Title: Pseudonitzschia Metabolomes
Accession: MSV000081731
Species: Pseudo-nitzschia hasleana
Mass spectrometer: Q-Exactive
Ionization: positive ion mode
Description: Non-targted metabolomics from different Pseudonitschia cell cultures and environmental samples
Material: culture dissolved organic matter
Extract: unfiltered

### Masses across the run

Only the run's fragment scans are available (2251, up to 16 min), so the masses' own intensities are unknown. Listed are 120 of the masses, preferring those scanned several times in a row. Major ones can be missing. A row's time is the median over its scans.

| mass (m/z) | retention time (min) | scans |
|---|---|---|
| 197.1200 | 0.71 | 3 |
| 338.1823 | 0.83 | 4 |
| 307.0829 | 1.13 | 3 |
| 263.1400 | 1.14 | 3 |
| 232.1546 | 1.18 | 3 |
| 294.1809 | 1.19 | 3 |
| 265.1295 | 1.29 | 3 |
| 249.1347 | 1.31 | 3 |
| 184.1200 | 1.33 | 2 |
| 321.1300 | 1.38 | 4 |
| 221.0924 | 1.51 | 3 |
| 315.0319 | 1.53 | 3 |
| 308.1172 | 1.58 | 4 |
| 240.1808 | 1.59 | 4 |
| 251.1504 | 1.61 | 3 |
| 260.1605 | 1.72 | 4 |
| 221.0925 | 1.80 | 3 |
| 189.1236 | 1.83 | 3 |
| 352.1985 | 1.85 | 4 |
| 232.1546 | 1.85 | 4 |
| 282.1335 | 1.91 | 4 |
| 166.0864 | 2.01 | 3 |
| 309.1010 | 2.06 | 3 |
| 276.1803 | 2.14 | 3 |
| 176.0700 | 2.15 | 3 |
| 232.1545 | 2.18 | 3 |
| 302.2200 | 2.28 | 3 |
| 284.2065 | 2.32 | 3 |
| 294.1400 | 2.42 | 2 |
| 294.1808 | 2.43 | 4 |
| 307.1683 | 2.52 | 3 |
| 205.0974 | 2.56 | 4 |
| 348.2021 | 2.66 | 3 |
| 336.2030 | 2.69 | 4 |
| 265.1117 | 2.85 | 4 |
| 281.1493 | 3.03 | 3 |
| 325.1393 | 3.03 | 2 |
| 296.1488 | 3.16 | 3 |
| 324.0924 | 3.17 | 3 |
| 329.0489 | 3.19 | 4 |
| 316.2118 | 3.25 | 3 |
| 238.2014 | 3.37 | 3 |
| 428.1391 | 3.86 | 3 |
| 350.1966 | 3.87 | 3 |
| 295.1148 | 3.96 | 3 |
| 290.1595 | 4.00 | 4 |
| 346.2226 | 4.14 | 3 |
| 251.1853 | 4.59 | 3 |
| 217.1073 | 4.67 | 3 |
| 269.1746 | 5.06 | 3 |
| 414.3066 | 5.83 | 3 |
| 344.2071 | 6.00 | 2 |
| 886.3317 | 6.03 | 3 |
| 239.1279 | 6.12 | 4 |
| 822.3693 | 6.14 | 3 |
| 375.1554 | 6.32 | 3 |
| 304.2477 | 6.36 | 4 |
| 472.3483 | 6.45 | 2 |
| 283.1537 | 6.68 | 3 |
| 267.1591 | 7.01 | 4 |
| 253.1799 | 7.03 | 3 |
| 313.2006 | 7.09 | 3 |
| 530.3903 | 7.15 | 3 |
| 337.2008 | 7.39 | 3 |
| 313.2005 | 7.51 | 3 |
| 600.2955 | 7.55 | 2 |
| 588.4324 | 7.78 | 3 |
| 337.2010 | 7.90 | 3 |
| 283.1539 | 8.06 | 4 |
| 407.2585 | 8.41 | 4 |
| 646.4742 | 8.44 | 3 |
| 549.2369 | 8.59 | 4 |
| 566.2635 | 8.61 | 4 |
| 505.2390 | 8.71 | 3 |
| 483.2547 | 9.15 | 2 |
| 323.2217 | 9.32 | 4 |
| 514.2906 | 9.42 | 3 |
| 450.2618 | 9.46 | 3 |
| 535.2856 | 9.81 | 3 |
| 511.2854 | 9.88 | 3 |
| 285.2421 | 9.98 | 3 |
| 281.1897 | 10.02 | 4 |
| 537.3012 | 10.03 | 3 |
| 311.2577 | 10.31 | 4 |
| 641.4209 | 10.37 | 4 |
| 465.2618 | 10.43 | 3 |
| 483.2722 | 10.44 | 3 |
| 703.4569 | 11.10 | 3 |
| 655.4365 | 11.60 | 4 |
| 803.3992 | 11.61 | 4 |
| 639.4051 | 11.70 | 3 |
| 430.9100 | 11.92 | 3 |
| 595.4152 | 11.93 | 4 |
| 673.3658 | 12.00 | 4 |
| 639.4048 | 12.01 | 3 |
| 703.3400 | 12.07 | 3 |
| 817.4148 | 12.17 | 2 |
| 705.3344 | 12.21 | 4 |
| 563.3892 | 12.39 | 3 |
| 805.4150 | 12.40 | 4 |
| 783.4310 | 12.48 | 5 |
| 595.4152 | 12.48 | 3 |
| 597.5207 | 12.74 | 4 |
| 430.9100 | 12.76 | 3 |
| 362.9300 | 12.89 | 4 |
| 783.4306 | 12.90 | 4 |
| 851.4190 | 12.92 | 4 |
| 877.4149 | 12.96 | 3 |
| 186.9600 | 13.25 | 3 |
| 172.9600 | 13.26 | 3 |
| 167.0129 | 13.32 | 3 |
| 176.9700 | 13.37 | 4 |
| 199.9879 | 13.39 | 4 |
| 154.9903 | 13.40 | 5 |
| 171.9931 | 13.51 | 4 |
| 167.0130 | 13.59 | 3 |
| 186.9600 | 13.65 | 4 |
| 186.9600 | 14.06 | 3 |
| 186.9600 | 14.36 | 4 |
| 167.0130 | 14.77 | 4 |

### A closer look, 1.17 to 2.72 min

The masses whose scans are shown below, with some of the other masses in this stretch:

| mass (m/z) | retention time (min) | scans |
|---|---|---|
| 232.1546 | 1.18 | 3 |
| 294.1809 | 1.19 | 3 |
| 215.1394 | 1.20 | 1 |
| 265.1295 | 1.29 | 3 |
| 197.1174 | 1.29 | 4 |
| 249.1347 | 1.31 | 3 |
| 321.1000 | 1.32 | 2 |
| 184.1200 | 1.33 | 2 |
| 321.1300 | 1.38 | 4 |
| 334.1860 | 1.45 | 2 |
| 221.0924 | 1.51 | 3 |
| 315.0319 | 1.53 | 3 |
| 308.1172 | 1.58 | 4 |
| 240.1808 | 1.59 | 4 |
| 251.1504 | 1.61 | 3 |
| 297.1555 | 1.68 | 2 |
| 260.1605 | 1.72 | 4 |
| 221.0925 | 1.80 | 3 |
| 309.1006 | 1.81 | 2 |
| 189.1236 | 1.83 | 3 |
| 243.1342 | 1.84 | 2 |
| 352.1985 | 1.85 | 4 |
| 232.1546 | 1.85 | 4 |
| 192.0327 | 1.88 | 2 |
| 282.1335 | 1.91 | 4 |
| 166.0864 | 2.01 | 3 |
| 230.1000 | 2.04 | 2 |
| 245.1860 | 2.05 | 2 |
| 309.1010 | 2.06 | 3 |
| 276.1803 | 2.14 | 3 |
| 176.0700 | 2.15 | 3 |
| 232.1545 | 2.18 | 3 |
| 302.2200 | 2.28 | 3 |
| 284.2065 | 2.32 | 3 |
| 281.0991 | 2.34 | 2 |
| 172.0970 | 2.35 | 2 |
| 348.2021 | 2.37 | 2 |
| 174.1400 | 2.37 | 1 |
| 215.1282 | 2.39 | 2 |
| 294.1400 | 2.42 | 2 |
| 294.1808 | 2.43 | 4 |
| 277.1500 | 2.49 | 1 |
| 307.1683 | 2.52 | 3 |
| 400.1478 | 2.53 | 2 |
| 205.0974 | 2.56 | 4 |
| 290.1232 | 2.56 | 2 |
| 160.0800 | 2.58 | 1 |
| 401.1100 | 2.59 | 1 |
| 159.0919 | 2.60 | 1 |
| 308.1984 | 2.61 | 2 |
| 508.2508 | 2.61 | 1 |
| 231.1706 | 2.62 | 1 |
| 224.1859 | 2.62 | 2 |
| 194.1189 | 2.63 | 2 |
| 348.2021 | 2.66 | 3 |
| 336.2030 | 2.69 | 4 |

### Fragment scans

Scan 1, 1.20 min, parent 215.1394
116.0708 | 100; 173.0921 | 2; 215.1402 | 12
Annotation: C10H19N2O3+; most likely C10H18N2O3 as [M+H]+. No structure assigned. Estimated probability 0.90. Likely class: Carboxylic acids and derivatives.
Peak formulas, by exact mass:
m/z 215.1402 precursor
m/z 116.0708 C5H10NO2+

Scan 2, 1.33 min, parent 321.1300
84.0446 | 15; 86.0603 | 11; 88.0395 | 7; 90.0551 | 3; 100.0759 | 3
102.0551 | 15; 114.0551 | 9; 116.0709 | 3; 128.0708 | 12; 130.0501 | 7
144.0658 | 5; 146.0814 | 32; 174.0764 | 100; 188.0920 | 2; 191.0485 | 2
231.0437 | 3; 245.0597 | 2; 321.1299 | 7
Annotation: C12H21N2O8+; most likely C12H20N2O8 as [M+H]+. No structure assigned. Estimated probability 0.98. Likely class: Carboxylic acids and derivatives.
Candidates for C12H20N2O8 [M+H]+, with the chance of each:
COC(=O)CN(CCN(CC(=O)O)CC(=O)OC)CC(=O)O 0.15
CC(C(=O)O)N(CCN(CC(=O)O)C(C)C(=O)O)CC(=O)O 0.07
O=C(O)CCN(CCN(CCC(=O)O)CC(=O)O)CC(=O)O 0.04
other 0.74
Peak formulas, by exact mass:
m/z 321.1299 precursor
m/z 174.0764 C7H12NO4+
m/z 146.0814 C6H12NO3+
m/z 144.0658 C6H10NO3+
m/z 130.0501 C5H8NO3+
m/z 128.0708 C6H10NO2+
m/z 114.0551 C5H8NO2+
m/z 102.0551 C4H8NO2+
m/z 88.0395 C3H6NO2+
m/z 86.0603 C4H8NO+
m/z 84.0446 C4H6NO+

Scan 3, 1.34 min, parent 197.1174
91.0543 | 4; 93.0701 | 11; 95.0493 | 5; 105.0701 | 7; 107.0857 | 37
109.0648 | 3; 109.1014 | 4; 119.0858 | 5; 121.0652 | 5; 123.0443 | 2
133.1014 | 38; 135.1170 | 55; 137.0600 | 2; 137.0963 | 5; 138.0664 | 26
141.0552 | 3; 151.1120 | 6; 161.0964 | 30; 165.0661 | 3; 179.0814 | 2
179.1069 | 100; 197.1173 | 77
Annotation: Loliolide, C11H16O3, [M+H]+, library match (level 2). SMILES CC1(C)CC(O)CC2(C)OC(=O)C=C12. Belongs to Benzofurans.
Peak formulas, by exact mass:
m/z 197.1173 precursor
m/z 179.1069 C11H15O2+
m/z 161.0964 C11H13O+
m/z 151.1120 C10H15O+
m/z 137.0963 C9H13O+
m/z 137.0600 C8H9O2+
m/z 135.1170 C10H15+
m/z 133.1014 C10H13+
m/z 123.0443 C7H7O2+
m/z 121.0652 C8H9O+
m/z 119.0858 C9H11+
m/z 109.1014 C8H13+
m/z 109.0648 C7H9O+
m/z 107.0857 C8H11+
m/z 105.0701 C8H9+
m/z 95.0493 C6H7O+
m/z 93.0701 C7H9+
m/z 91.0543 C7H7+

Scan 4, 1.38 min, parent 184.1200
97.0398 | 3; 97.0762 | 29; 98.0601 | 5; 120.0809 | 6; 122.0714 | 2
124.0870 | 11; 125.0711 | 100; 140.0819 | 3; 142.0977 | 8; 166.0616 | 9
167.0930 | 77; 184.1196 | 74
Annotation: C7H14N5O+; most likely C7H13N5O as [M+H]+. No structure assigned. Estimated probability 0.96.
Peak formulas, by exact mass:
m/z 184.1196 precursor
m/z 167.0930 C7H11N4O+
m/z 142.0977 C6H12N3O+
m/z 125.0711 C6H9N2O+
m/z 124.0870 C6H10N3+
m/z 98.0601 C5H8NO+
m/z 97.0762 C5H9N2+

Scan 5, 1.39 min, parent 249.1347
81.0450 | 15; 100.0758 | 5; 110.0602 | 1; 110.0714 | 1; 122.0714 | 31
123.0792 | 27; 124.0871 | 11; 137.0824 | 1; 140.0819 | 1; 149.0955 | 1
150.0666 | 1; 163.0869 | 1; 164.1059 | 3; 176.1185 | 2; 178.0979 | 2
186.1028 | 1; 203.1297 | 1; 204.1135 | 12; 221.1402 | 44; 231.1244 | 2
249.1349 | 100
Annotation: Composition C12H17N4O2+; not identified further. Estimated probability 0.98. Likely class: Diazines.
Peak formulas, by exact mass:
m/z 249.1349 precursor
m/z 231.1244 C12H15N4O+
m/z 204.1135 C11H14N3O+
m/z 178.0979 C9H12N3O+
m/z 176.1185 C10H14N3+
m/z 124.0871 C6H10N3+
m/z 123.0792 C6H9N3+•
m/z 122.0714 C6H8N3+
m/z 100.0758 C5H10NO+
m/z 81.0450 C4H5N2+

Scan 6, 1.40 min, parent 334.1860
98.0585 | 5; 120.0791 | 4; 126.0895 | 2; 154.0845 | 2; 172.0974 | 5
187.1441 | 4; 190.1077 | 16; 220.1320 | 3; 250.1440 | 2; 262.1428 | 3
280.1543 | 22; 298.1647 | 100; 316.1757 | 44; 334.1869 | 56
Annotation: C15H28NO7+; most likely C15H27NO7 as [M+H]+. No structure assigned. Estimated probability 0.91.
Peak formulas, by exact mass:
m/z 334.1869 precursor
m/z 316.1757 C15H26NO6+
m/z 298.1647 C15H24NO5+
m/z 280.1543 C15H22NO4+
m/z 190.1077 C8H16NO4+
m/z 172.0974 C8H14NO3+

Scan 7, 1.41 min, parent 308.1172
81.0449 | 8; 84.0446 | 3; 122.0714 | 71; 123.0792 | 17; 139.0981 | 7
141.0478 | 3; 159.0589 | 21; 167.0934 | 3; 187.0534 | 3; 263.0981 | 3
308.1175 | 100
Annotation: Composition C13H18N5O2S+; not identified further. Estimated probability 0.91.
Peak formulas, by exact mass:
m/z 308.1175 precursor
m/z 167.0934 C7H11N4O+
m/z 159.0589 C6H11N2OS+
m/z 139.0981 C6H11N4+
m/z 123.0792 C6H9N3+•
m/z 122.0714 C6H8N3+
m/z 84.0446 C4H6NO+
m/z 81.0449 C4H5N2+

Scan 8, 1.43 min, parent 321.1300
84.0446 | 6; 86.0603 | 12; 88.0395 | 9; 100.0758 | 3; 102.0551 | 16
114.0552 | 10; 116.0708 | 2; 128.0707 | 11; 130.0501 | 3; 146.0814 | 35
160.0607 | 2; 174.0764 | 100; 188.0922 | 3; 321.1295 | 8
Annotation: C12H21N2O8+; most likely C12H20N2O8 as [M+H]+. No structure assigned. Estimated probability 0.99. Likely class: Carboxylic acids and derivatives.
Candidates for C12H20N2O8 [M+H]+, with the chance of each:
COC(=O)CN(CCN(CC(=O)O)CC(=O)OC)CC(=O)O 0.15
CC(C(=O)O)N(CCN(CC(=O)O)C(C)C(=O)O)CC(=O)O 0.07
O=C(O)CCN(CCN(CCC(=O)O)CC(=O)O)CC(=O)O 0.04
other 0.74
Peak formulas, by exact mass:
m/z 321.1295 precursor
m/z 174.0764 C7H12NO4+
m/z 146.0814 C6H12NO3+
m/z 128.0707 C6H10NO2+
m/z 114.0552 C5H8NO2+
m/z 102.0551 C4H8NO2+
m/z 88.0395 C3H6NO2+
m/z 86.0603 C4H8NO+
m/z 84.0446 C4H6NO+

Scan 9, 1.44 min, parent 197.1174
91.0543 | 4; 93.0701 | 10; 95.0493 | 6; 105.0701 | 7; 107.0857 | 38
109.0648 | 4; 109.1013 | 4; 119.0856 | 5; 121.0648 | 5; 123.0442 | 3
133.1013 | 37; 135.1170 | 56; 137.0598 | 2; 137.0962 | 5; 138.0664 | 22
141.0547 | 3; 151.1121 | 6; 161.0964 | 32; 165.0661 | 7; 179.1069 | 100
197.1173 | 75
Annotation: Putatively Loliolide (C11H16O3, [M+H]+): CC1(C)CC(O)CC2(C)OC(=O)C=C12. Compound class: Organoheterocyclic compounds / Benzofurans.
Peak formulas, by exact mass:
m/z 197.1173 precursor
m/z 179.1069 C11H15O2+
m/z 161.0964 C11H13O+
m/z 151.1121 C10H15O+
m/z 137.0962 C9H13O+
m/z 137.0598 C8H9O2+
m/z 135.1170 C10H15+
m/z 133.1013 C10H13+
m/z 123.0442 C7H7O2+
m/z 121.0648 C8H9O+
m/z 119.0856 C9H11+
m/z 109.1013 C8H13+
m/z 109.0648 C7H9O+
m/z 107.0857 C8H11+
m/z 105.0701 C8H9+
m/z 95.0493 C6H7O+
m/z 93.0701 C7H9+
m/z 91.0543 C7H7+

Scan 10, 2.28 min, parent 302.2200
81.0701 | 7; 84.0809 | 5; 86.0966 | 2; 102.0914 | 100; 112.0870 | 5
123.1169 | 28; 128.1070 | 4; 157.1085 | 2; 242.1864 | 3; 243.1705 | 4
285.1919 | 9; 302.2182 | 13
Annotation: Tentative composition C13H28N5O3+. A better scan would help confirm this. Estimated probability 0.52.
Peak formulas, by exact mass:
m/z 302.2182 precursor
m/z 285.1919 C13H25N4O3+
m/z 123.1169 C9H15+
m/z 112.0870 C5H10N3+
m/z 102.0914 C5H12NO+
m/z 84.0809 C5H10N+
m/z 81.0701 C6H9+

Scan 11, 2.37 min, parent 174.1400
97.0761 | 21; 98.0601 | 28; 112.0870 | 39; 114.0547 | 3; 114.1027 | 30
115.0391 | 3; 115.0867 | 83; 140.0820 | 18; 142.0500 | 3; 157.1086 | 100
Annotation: No confident formula. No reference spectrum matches.

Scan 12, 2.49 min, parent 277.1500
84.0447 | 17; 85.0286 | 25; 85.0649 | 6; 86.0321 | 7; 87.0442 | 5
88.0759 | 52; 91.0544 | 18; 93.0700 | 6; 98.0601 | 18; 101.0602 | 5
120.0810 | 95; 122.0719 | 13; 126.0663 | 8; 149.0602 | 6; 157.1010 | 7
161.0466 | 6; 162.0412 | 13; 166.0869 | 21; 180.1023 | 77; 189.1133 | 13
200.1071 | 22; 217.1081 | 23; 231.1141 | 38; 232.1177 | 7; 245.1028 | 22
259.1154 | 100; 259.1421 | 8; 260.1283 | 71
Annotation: By mass alone: 126.0663 C5H8N3O+, 120.0810 C8H10N+, 98.0601 C5H8NO+, 88.0759 C4H10NO+, 84.0447 C4H6NO+. No confident formula. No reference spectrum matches.

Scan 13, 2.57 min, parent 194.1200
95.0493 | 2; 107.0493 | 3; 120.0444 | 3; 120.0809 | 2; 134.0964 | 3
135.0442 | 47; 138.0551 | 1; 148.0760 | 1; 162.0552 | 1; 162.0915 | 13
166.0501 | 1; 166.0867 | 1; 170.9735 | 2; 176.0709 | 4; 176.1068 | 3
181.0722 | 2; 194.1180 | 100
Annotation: C11H16NO2+; most likely C11H15NO2 as [M+H]+. No structure assigned. Estimated probability 0.85.
Candidates for C11H15NO2 [M+H]+, with the chance of each:
1,3-Benzodioxolylbutanamine, CCC(N)Cc1ccc2c(c1)OCO2 0.04
CNC(C)Cc1cccc(C(=O)O)c1 (in silico) 0.03
2-phenyl-2-(propan-2-ylamino)acetic acid, CC(C)NC(C(=O)O)c1ccccc1 0.03
other 0.90
Peak formulas, by exact mass:
m/z 194.1180 precursor
m/z 176.1068 C11H14NO+
m/z 162.0915 C10H12NO+
m/z 135.0442 C8H7O2+
m/z 134.0964 C9H12N+
m/z 120.0444 C7H6NO+
m/z 107.0493 C7H7O+
m/z 95.0493 C6H7O+

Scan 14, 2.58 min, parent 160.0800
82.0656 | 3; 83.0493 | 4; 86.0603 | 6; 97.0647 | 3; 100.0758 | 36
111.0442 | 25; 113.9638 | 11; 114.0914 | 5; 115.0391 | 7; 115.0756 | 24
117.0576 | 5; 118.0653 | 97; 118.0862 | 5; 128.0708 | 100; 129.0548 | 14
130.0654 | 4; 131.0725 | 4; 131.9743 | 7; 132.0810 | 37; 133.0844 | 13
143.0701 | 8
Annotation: By mass alone: 114.0914 C6H12NO+, 100.0758 C5H10NO+, 86.0603 C4H8NO+. No confident formula. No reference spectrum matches.

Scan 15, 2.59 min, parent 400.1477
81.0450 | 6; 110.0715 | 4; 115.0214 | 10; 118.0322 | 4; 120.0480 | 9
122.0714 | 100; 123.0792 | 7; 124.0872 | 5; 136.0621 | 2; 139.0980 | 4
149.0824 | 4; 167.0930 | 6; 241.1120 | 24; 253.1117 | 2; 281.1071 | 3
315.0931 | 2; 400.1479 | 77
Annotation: By mass alone: 167.0930 C7H11N4O+, 122.0714 C6H8N3+, 81.0450 C4H5N2+. No confident formula. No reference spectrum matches.

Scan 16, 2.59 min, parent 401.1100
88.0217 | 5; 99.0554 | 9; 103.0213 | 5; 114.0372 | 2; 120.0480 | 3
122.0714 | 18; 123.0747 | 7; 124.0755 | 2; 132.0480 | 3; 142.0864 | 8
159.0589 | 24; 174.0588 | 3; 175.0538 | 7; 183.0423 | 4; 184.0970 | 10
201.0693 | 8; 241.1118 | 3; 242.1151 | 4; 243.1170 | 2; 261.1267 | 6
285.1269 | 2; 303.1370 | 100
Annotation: By mass alone: 142.0864 C7H12NO2+, 122.0714 C6H8N3+, 99.0554 C4H7N2O+. Formula candidates: C19H21N4O2S2+ 0.31. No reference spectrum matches.

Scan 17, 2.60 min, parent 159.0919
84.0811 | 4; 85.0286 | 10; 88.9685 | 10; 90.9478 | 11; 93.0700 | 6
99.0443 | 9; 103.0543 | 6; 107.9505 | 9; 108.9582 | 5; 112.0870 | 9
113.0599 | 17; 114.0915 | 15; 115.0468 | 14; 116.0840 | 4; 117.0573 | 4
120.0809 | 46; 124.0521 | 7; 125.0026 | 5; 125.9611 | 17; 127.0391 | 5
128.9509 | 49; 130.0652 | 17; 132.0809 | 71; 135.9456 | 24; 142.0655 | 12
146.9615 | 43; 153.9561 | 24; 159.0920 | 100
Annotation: Composition C10H11N2+; not identified further.

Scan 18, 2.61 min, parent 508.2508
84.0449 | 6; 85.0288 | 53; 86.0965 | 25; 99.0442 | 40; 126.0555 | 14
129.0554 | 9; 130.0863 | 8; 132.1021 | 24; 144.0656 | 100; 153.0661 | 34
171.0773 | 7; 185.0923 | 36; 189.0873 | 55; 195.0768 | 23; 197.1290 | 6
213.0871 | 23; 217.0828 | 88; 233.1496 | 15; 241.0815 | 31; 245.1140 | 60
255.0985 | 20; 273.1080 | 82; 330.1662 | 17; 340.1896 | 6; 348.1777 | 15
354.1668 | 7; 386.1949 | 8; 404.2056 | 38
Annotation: By mass alone: 171.0773 C7H11N2O3+, 153.0661 C7H9N2O2+, 144.0656 C6H10NO3+, 132.1021 C6H14NO2+, 130.0863 C6H12NO2+, 126.0555 C6H8NO2+, 99.0442 C5H7O2+, 86.0965 C5H12N+, 85.0288 C4H5O2+, 84.0449 C4H6NO+. No confident formula. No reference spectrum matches.

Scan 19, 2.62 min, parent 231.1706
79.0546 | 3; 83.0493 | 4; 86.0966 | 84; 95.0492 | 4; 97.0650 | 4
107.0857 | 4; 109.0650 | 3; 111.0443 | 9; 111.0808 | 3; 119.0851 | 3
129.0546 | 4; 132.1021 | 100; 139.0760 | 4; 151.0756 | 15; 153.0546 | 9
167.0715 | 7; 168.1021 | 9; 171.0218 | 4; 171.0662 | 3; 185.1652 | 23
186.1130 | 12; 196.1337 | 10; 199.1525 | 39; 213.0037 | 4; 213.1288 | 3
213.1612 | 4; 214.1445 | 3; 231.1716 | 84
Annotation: C11H23N2O3+; most likely C11H22N2O3 as [M+H]+. No structure assigned. Estimated probability 0.90. Likely class: Carboxylic acids and derivatives.
Candidates for C11H22N2O3 [M+H]+, with the chance of each:
Valylleucine, CC(C)CC(NC(=O)C(N)C(C)C)C(=O)O 0.23
ValylIsoleucine, CCC(C)C(NC(=O)C(N)C(C)C)C(=O)O 0.17
other 0.60
Peak formulas, by exact mass:
m/z 231.1716 precursor
m/z 196.1337 C11H18NO2+
m/z 186.1130 C9H16NO3+
m/z 185.1652 C10H21N2O+
m/z 168.1021 C9H14NO2+
m/z 132.1021 C6H14NO2+
m/z 111.0443 C6H7O2+
m/z 97.0650 C6H9O+
m/z 86.0966 C5H12N+
m/z 83.0493 C5H7O+

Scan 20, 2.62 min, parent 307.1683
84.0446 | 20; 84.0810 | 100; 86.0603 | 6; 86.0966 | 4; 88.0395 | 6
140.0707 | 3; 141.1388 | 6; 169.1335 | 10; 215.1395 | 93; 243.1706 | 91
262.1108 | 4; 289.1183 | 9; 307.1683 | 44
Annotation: By mass alone: 169.1335 C9H17N2O+, 141.1388 C8H17N2+, 88.0395 C3H6NO2+, 86.0603 C4H8NO+, 84.0810 C5H10N+, 84.0446 C4H6NO+. Formula candidates: C13H27N2O4S+ 0.31. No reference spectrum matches.

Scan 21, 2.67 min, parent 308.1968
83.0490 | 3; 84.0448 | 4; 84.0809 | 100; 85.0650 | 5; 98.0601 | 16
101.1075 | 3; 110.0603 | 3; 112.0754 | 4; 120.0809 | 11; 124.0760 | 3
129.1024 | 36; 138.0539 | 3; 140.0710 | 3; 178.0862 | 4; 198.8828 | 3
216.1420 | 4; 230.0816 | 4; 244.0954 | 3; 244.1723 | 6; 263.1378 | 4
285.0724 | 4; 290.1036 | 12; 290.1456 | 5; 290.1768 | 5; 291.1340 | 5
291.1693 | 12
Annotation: Tentatively COC(=O)C(Cc1ccccc1)NC(=O)C(N)CCCCN or a related isomer (C16H25N3O3, [M+H]+). Estimated probability 0.64. Likely class: Carboxylic acids and derivatives.
Peak formulas, by exact mass:
m/z 178.0862 C10H12NO2+
m/z 129.1024 C6H13N2O+
m/z 120.0809 C8H10N+
m/z 112.0754 C6H10NO+
m/z 98.0601 C5H8NO+
m/z 85.0650 C5H9O+
m/z 84.0809 C5H10N+

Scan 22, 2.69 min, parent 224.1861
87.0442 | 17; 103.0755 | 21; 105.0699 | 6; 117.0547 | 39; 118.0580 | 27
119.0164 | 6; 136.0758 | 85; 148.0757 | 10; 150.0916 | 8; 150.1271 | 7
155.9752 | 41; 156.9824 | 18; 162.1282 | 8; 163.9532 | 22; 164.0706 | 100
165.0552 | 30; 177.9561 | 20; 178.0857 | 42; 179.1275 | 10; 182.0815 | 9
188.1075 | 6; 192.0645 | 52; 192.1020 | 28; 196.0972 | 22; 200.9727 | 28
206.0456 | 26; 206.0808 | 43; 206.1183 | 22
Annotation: Tentative composition C10H26NO4+. This spectrum alone may not be enough to confirm it. Much of the strong signal is not assigned to this ion.

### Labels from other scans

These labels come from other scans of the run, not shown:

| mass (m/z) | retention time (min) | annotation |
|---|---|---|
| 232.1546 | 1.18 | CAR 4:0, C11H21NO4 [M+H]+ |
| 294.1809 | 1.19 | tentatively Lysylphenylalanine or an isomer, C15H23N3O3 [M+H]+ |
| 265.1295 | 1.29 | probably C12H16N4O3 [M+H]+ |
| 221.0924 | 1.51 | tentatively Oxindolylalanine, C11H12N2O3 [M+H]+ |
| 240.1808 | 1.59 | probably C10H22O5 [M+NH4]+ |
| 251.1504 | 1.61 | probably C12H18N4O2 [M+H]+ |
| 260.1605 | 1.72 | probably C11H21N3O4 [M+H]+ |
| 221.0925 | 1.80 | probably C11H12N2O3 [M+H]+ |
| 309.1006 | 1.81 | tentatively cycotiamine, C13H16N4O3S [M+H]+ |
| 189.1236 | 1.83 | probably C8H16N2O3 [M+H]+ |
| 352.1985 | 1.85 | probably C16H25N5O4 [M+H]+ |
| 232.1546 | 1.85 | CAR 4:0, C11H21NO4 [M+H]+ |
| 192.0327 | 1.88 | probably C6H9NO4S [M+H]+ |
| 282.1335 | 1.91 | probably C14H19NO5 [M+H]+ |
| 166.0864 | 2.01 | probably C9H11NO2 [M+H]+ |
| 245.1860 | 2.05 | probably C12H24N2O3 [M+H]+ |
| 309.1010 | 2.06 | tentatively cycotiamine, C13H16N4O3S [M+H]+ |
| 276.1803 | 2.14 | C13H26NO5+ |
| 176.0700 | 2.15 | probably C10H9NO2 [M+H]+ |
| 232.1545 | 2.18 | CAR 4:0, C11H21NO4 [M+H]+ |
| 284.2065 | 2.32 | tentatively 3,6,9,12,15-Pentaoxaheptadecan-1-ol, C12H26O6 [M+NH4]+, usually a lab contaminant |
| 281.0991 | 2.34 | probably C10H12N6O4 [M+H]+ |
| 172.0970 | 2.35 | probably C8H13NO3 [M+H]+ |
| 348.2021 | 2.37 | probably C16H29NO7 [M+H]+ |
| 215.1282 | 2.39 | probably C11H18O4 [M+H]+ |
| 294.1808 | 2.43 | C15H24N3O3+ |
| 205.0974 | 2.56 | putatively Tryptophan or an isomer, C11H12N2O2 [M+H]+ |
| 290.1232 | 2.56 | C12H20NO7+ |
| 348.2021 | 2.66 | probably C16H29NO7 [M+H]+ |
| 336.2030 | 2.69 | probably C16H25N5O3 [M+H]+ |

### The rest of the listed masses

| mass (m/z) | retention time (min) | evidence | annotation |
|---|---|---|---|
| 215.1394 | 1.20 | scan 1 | probably C10H18N2O3 [M+H]+ |
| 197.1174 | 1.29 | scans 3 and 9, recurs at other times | putatively Loliolide, C11H16O3 [M+H]+ (perhaps background, or a peak's tail) |
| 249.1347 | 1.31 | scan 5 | C12H17N4O2+ |
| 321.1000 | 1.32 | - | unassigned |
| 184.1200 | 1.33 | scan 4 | probably C7H13N5O [M+H]+ |
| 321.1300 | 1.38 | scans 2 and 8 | probably C12H20N2O8 [M+H]+ |
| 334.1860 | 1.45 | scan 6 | probably C15H27NO7 [M+H]+ |
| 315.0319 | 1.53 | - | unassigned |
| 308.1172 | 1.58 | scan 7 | C13H18N5O2S+ |
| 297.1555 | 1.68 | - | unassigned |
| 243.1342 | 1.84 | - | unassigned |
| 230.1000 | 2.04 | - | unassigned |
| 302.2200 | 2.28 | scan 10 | tentatively C13H28N5O3+ |
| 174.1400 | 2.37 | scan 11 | unassigned |
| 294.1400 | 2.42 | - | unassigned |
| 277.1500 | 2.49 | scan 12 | unassigned |
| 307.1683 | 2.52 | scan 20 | unassigned |
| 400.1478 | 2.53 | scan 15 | unassigned |
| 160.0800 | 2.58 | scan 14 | unassigned |
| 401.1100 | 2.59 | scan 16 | unassigned |
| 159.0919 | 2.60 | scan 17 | probably C10H11N2+ |
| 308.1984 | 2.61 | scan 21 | tentatively COC(=O)C(Cc1ccccc1)NC(=O)C(N)CCCCN or an isomer, C16H25N3O3 [M+H]+ |
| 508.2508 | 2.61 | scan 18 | unassigned |
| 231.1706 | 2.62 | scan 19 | probably C11H22N2O3 [M+H]+ |
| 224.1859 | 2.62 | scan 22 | tentatively C10H26NO4+ (the spectrum may be mixed) |
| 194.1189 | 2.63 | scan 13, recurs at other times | probably C11H15NO2 [M+H]+ (perhaps background, or a peak's tail) |